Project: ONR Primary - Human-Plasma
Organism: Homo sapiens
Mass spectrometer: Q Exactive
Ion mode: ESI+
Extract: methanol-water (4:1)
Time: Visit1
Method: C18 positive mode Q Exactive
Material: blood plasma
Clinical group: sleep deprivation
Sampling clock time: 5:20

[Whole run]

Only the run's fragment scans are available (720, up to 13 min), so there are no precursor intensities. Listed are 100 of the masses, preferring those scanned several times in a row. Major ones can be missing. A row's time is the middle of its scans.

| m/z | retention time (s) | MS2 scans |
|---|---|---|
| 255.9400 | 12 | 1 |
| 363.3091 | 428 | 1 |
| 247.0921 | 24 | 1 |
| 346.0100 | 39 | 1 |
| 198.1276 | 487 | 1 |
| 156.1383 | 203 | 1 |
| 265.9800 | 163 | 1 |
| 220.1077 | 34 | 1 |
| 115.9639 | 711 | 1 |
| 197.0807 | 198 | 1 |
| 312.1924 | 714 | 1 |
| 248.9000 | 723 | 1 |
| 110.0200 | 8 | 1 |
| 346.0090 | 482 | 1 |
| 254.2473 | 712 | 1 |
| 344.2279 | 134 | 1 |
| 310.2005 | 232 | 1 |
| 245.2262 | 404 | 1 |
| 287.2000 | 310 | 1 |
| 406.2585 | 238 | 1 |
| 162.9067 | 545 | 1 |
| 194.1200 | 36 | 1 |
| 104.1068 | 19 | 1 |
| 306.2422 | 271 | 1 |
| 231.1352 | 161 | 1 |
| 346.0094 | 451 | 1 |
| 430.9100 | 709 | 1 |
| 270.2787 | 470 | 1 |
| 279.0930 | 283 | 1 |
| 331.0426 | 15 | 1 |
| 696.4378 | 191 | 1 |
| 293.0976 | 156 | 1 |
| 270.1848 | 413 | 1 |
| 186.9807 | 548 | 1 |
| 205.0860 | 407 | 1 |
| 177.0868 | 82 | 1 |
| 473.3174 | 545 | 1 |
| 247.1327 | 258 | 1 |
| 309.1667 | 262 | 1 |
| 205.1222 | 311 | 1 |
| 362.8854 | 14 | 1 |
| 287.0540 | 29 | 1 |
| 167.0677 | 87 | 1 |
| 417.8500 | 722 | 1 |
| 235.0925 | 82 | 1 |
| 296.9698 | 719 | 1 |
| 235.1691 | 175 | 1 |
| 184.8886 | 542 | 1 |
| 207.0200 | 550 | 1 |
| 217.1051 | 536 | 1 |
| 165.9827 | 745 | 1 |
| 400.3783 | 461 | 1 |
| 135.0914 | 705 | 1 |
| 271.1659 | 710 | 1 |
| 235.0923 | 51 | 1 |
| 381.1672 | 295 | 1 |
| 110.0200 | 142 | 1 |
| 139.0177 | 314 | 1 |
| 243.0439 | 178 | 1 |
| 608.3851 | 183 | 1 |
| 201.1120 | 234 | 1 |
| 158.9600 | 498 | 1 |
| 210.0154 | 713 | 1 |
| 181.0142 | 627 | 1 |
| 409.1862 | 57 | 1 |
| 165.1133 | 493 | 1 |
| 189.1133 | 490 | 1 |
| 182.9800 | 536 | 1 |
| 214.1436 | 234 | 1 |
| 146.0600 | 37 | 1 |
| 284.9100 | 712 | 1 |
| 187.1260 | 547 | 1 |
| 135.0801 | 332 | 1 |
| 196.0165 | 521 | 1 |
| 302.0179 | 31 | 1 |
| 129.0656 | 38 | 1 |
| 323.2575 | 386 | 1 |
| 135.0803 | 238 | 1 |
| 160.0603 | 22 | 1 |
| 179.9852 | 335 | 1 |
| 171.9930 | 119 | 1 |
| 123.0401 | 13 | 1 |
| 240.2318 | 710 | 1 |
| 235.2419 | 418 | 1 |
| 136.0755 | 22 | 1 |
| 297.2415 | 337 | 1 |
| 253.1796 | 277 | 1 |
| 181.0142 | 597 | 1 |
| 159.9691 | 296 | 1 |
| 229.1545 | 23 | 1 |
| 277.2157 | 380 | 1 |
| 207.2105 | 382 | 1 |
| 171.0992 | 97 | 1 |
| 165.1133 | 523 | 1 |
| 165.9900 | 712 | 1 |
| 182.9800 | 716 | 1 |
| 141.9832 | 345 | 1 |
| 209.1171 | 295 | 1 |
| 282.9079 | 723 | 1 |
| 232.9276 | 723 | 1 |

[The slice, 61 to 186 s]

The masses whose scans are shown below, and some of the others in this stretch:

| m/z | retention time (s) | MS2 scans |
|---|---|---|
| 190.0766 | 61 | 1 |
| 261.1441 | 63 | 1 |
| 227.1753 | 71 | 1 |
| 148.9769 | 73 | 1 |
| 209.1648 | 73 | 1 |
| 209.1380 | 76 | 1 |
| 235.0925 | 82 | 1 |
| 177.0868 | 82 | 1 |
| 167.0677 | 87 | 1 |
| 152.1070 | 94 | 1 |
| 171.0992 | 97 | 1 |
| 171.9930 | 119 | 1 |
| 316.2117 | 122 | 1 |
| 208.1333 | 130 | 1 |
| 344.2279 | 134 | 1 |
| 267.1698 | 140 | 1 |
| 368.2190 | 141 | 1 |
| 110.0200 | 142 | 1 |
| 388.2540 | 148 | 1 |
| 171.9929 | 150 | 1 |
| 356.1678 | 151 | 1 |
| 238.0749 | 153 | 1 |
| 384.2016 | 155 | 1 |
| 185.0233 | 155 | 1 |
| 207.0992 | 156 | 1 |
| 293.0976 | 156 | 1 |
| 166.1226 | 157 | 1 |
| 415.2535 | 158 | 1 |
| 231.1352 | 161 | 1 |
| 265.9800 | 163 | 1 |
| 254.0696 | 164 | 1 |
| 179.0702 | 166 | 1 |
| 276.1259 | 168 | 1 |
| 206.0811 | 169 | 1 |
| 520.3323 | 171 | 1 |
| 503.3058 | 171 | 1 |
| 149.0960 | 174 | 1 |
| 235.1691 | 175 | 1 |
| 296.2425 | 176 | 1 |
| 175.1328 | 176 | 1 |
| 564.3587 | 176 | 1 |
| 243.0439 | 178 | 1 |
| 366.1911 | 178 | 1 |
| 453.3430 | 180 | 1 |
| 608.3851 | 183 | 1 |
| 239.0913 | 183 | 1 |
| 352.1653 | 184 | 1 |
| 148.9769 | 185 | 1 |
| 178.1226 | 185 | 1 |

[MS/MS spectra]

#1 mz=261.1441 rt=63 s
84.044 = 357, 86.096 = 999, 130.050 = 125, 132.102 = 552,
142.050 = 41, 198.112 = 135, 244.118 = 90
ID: Neutral formula C11H20N2O5 ([M+H]+); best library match gamma-Glutamylleucine, SMILES CC(C)CC(N=C(O)CCC(N)C(=O)O)C(=O)O. Isomers are not excluded.

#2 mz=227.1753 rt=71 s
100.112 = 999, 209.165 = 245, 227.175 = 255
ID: Composition C12H23N2O2+; not identified further.

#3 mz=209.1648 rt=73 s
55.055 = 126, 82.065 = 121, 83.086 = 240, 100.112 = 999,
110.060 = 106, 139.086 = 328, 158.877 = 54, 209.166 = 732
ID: Composition C12H21N2O+; not identified further.

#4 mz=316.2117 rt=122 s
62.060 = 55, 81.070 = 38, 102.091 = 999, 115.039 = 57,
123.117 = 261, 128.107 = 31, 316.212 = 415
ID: Ion C16H30NO5+, likely [M+H]+ of C16H29NO5; structure open.
Structure candidates for C16H29NO5 [M+H]+, most likely first:
- COC(=O)CCC(=O)OCCN1C(C)(C)CC(O)CC1(C)C (0.11)
- CC1(C)CC(OC(=O)CCCC(=O)O)CC(C)(C)N1CCO (in silico) (0.03)
- COC(=O)CCC(=O)OC1CC(C)(C)N(CCO)C(C)(C)C1 (in silico) (0.03)
- not listed (0.83)

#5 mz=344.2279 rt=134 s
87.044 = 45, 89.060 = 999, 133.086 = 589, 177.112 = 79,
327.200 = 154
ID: [M+NH4]+ of C14H30O8: heptaethylene glycol, OCCOCCOCCOCCOCCOCCOCCO.
Structure candidates for C14H30O8 [M+NH4]+, most likely first:
- heptaethylene glycol, OCCOCCOCCOCCOCCOCCOCCO (0.96)
- not listed (0.04)

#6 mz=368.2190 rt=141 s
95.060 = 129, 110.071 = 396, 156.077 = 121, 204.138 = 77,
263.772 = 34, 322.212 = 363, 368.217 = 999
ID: Ion C18H30N3O5+, likely [M+H]+ of C18H29N3O5; structure open.
Structure candidates for C18H29N3O5 [M+H]+, most likely first:
- O=C(O)CCCCCCCCCCC(=O)NC(Cc1cnc[nH]1)C(=O)O (in silico) (0.21)
- not listed (0.79)

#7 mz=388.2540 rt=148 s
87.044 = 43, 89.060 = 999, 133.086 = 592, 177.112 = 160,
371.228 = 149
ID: [M+NH4]+ of C16H34O9: Octaethylene glycol, OCCOCCOCCOCCOCCOCCOCCOCCO.
Structure candidates for C16H34O9 [M+NH4]+, most likely first:
- Octaethylene glycol, OCCOCCOCCOCCOCCOCCOCCOCCO (0.90)
- not listed (0.10)

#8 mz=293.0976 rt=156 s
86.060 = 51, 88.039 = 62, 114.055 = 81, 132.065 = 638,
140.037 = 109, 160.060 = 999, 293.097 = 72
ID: C10H16N2O8, seen as [M+H]+. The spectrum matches EDTA, O=C(O)CN(CCN(CC(=O)O)CC(=O)O)CC(=O)O (MSI level 2).

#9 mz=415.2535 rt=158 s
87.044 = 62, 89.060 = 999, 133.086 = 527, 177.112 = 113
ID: [M+H]+ of C18H38O10: Nonaethylene glycol, OCCOCCOCCOCCOCCOCCOCCOCCOCCO.
Structure candidates for C18H38O10 [M+H]+, most likely first:
- Nonaethylene glycol, OCCOCCOCCOCCOCCOCCOCCOCCOCCO (0.92)
- not listed (0.08)

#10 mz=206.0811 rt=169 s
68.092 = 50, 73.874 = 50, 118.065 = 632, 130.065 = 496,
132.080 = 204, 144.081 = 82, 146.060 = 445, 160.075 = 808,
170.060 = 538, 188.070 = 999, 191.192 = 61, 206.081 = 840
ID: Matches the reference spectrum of Indolelactic acid. Formula C11H11NO3, ion [M+H]+, structure O=C(O)C(O)Cc1c[nH]c2ccccc12.

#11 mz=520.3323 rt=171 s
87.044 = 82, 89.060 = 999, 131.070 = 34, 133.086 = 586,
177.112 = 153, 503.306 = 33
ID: [M+NH4]+ of undecaethylene glycol (C22H46O12); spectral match. OCCOCCOCCOCCOCCOCCOCCOCCOCCOCCOCCO

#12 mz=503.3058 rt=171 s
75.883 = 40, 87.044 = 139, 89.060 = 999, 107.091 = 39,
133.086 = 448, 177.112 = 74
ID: Appears at about the same time as scan 11, and together they fit one molecule, C22H46O12, as [M+NH4]+ there and [M+H]+ here. Likely undecaethylene glycol, OCCOCCOCCOCCOCCOCCOCCOCCOCCOCCOCCO (C22H46O12, [M+H]+). Likely class: Organooxygen compounds.
Structure candidates for C22H46O12 [M+H]+, most likely first:
- undecaethylene glycol, OCCOCCOCCOCCOCCOCCOCCOCCOCCOCCOCCO (0.86)
- not listed (0.14)

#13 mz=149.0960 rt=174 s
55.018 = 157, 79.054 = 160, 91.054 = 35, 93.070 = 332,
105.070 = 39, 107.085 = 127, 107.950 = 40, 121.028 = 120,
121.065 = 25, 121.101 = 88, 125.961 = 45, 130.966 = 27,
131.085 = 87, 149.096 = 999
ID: Composition C10H13O+; not identified further.
Structure candidates for C10H14O2 [M+H-H2O]+, most likely first:
- 4-cyclohexa-1,5-dien-1-ylbutanoic acid, O=C(O)CCCC1=CCCC=C1 (0.04)
- not listed (0.96)

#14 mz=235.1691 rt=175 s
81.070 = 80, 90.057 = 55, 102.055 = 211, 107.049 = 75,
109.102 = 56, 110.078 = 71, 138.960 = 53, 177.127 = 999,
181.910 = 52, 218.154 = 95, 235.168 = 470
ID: Composition C15H23O2+; not identified further.
Structure candidates for C15H24O3 [M+H-H2O]+, most likely first:
- elongatol A, CC1C(O)OC2CCC3=CC(O)CC(C)C3(C)C21 (0.11)
- Kandenol A, CC1=CC(=O)CC2(C)CC(O)C(C(C)(C)O)CC12 (0.03)
- not listed (0.86)

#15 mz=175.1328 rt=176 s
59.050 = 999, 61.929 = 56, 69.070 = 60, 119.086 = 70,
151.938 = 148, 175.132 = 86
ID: Ion C9H19O3+, likely [M+H]+ of C9H18O3; structure open.
Structure candidates for C9H18O3 [M+H]+, most likely first:
- 2,4,6-Triethyl-1,3,5-trioxane, CCC1OC(CC)OC(CC)O1 (0.36)
- not listed (0.64)

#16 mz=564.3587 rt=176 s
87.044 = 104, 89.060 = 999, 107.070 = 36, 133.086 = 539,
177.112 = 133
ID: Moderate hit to dodecaethylene glycol, OCCOCCOCCOCCOCCOCCOCCOCCOCCOCCOCCOCCO; C24H50O13 as [M+NH4]+. The formula is firmer than the structure.

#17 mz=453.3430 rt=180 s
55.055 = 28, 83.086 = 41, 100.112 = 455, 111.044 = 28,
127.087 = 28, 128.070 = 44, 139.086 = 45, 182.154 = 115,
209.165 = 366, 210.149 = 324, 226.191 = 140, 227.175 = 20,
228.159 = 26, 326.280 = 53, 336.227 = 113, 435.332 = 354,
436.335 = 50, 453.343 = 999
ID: Composition C24H45N4O4+; not identified further.

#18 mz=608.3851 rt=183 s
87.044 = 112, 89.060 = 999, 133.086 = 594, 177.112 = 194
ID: [M+NH4]+ of C26H54O14: HO-PEG13-OH, OCCOCCOCCOCCOCCOCCOCCOCCOCCOCCOCCOCCOCCO.
Structure candidates for C26H54O14 [M+NH4]+, most likely first:
- HO-PEG13-OH, OCCOCCOCCOCCOCCOCCOCCOCCOCCOCCOCCOCCOCCO (0.97)
- not listed (0.03)

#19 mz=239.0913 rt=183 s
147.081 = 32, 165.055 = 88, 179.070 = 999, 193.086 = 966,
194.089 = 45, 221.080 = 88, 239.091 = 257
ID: Ion C12H15O5+, likely [M+H]+ of C12H14O5; structure open.
Structure candidates for C12H14O5 [M+H]+, most likely first:
- 3-carboxy-4-methyl-5-propylene-2-furanpropanoic acid, CC=Cc1oc(CCC(=O)O)c(C(=O)O)c1C (0.19)
- 3,4-dimethyl-5-carboxyethyl-2-furanacrylic acid, Cc1c(C=CC(=O)O)oc(CCC(=O)O)c1C (0.14)
- CC1=CC(=O)C(CC(=O)O)(CC(=O)O)C(C)=C1 (0.04)
- CC1=CC=C(C)C(CC(=O)O)(CC(=O)O)C1=O (0.03)
- not listed (0.60)

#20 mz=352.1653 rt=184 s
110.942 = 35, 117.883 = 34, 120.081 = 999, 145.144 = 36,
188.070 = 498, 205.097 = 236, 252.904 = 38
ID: [M+H]+ of C20H21N3O3: H-phe-trp-oh, NC(Cc1ccccc1)C(=O)NC(Cc1c[nH]c2ccccc12)C(=O)O, or an isomer much like it.

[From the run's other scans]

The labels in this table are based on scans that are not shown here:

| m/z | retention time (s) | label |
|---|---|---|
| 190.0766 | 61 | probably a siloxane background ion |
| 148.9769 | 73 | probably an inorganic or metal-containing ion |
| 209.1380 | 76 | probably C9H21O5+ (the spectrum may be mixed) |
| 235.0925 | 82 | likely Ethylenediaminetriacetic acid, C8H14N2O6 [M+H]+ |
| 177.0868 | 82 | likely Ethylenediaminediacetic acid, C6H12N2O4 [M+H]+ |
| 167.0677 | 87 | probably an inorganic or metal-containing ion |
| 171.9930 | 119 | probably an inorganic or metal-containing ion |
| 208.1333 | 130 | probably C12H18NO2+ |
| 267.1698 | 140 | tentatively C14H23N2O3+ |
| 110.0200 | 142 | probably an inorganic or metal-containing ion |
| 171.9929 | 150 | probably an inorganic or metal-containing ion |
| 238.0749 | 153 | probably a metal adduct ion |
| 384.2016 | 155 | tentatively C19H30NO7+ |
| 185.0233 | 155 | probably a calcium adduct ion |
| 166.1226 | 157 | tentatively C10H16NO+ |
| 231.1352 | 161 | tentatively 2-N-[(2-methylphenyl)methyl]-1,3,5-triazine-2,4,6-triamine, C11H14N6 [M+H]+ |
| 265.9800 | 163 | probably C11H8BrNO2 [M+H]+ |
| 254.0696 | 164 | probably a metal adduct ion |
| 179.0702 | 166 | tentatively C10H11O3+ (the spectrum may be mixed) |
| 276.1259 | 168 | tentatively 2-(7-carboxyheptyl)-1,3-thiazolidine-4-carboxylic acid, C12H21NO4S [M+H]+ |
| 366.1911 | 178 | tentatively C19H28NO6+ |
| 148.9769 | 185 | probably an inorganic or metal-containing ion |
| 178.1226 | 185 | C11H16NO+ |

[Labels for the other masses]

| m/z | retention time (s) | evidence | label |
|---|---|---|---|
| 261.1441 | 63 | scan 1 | putatively gamma-Glutamylleucine or an isomer, C11H20N2O5 [M+H]+ |
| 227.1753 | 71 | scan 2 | C12H23N2O2+ |
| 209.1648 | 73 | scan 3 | C12H21N2O+ |
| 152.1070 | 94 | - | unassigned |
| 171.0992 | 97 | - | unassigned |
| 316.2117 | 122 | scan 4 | probably C16H29NO5 [M+H]+ |
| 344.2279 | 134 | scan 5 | heptaethylene glycol, C14H30O8 [M+NH4]+, usually a lab contaminant |
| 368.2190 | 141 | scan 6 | probably C18H29N3O5 [M+H]+ |
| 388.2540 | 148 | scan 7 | Octaethylene glycol, C16H34O9 [M+NH4]+, usually a lab contaminant |
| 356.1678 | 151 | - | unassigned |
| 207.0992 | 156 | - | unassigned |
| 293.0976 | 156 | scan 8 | putatively EDTA, C10H16N2O8 [M+H]+, usually a lab contaminant |
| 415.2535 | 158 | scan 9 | Nonaethylene glycol, C18H38O10 [M+H]+, usually a lab contaminant |
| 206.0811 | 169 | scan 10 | putatively Indolelactic acid, C11H11NO3 [M+H]+ |
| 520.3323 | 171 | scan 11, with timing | probably [M+NH4]+ of the molecule that gives 503.3058 (likely undecaethylene glycol), usually a lab contaminant |
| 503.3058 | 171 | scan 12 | likely undecaethylene glycol, C22H46O12 [M+H]+, usually a lab contaminant |
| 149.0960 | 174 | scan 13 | C10H13O+ |
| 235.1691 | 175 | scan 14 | C15H23O2+ |
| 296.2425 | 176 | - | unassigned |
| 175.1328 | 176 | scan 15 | probably C9H18O3 [M+H]+ |
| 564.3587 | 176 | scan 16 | tentatively dodecaethylene glycol or an isomer, C24H50O13 [M+NH4]+, usually a lab contaminant |
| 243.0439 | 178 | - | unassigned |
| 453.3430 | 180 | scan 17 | C24H45N4O4+ |
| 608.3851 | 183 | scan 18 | HO-PEG13-OH, C26H54O14 [M+NH4]+, usually a lab contaminant |
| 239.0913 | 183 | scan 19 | probably C12H14O5 [M+H]+ |
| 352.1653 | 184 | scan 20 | H-phe-trp-oh or an isomer, C20H21N3O3 [M+H]+ |

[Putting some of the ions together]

- At 171 s, 2 masses probably come from one molecule, likely undecaethylene glycol (C22H46O12), usually a lab contaminant: 503.3058 [M+H]+ and 520.3323 [M+NH4]+.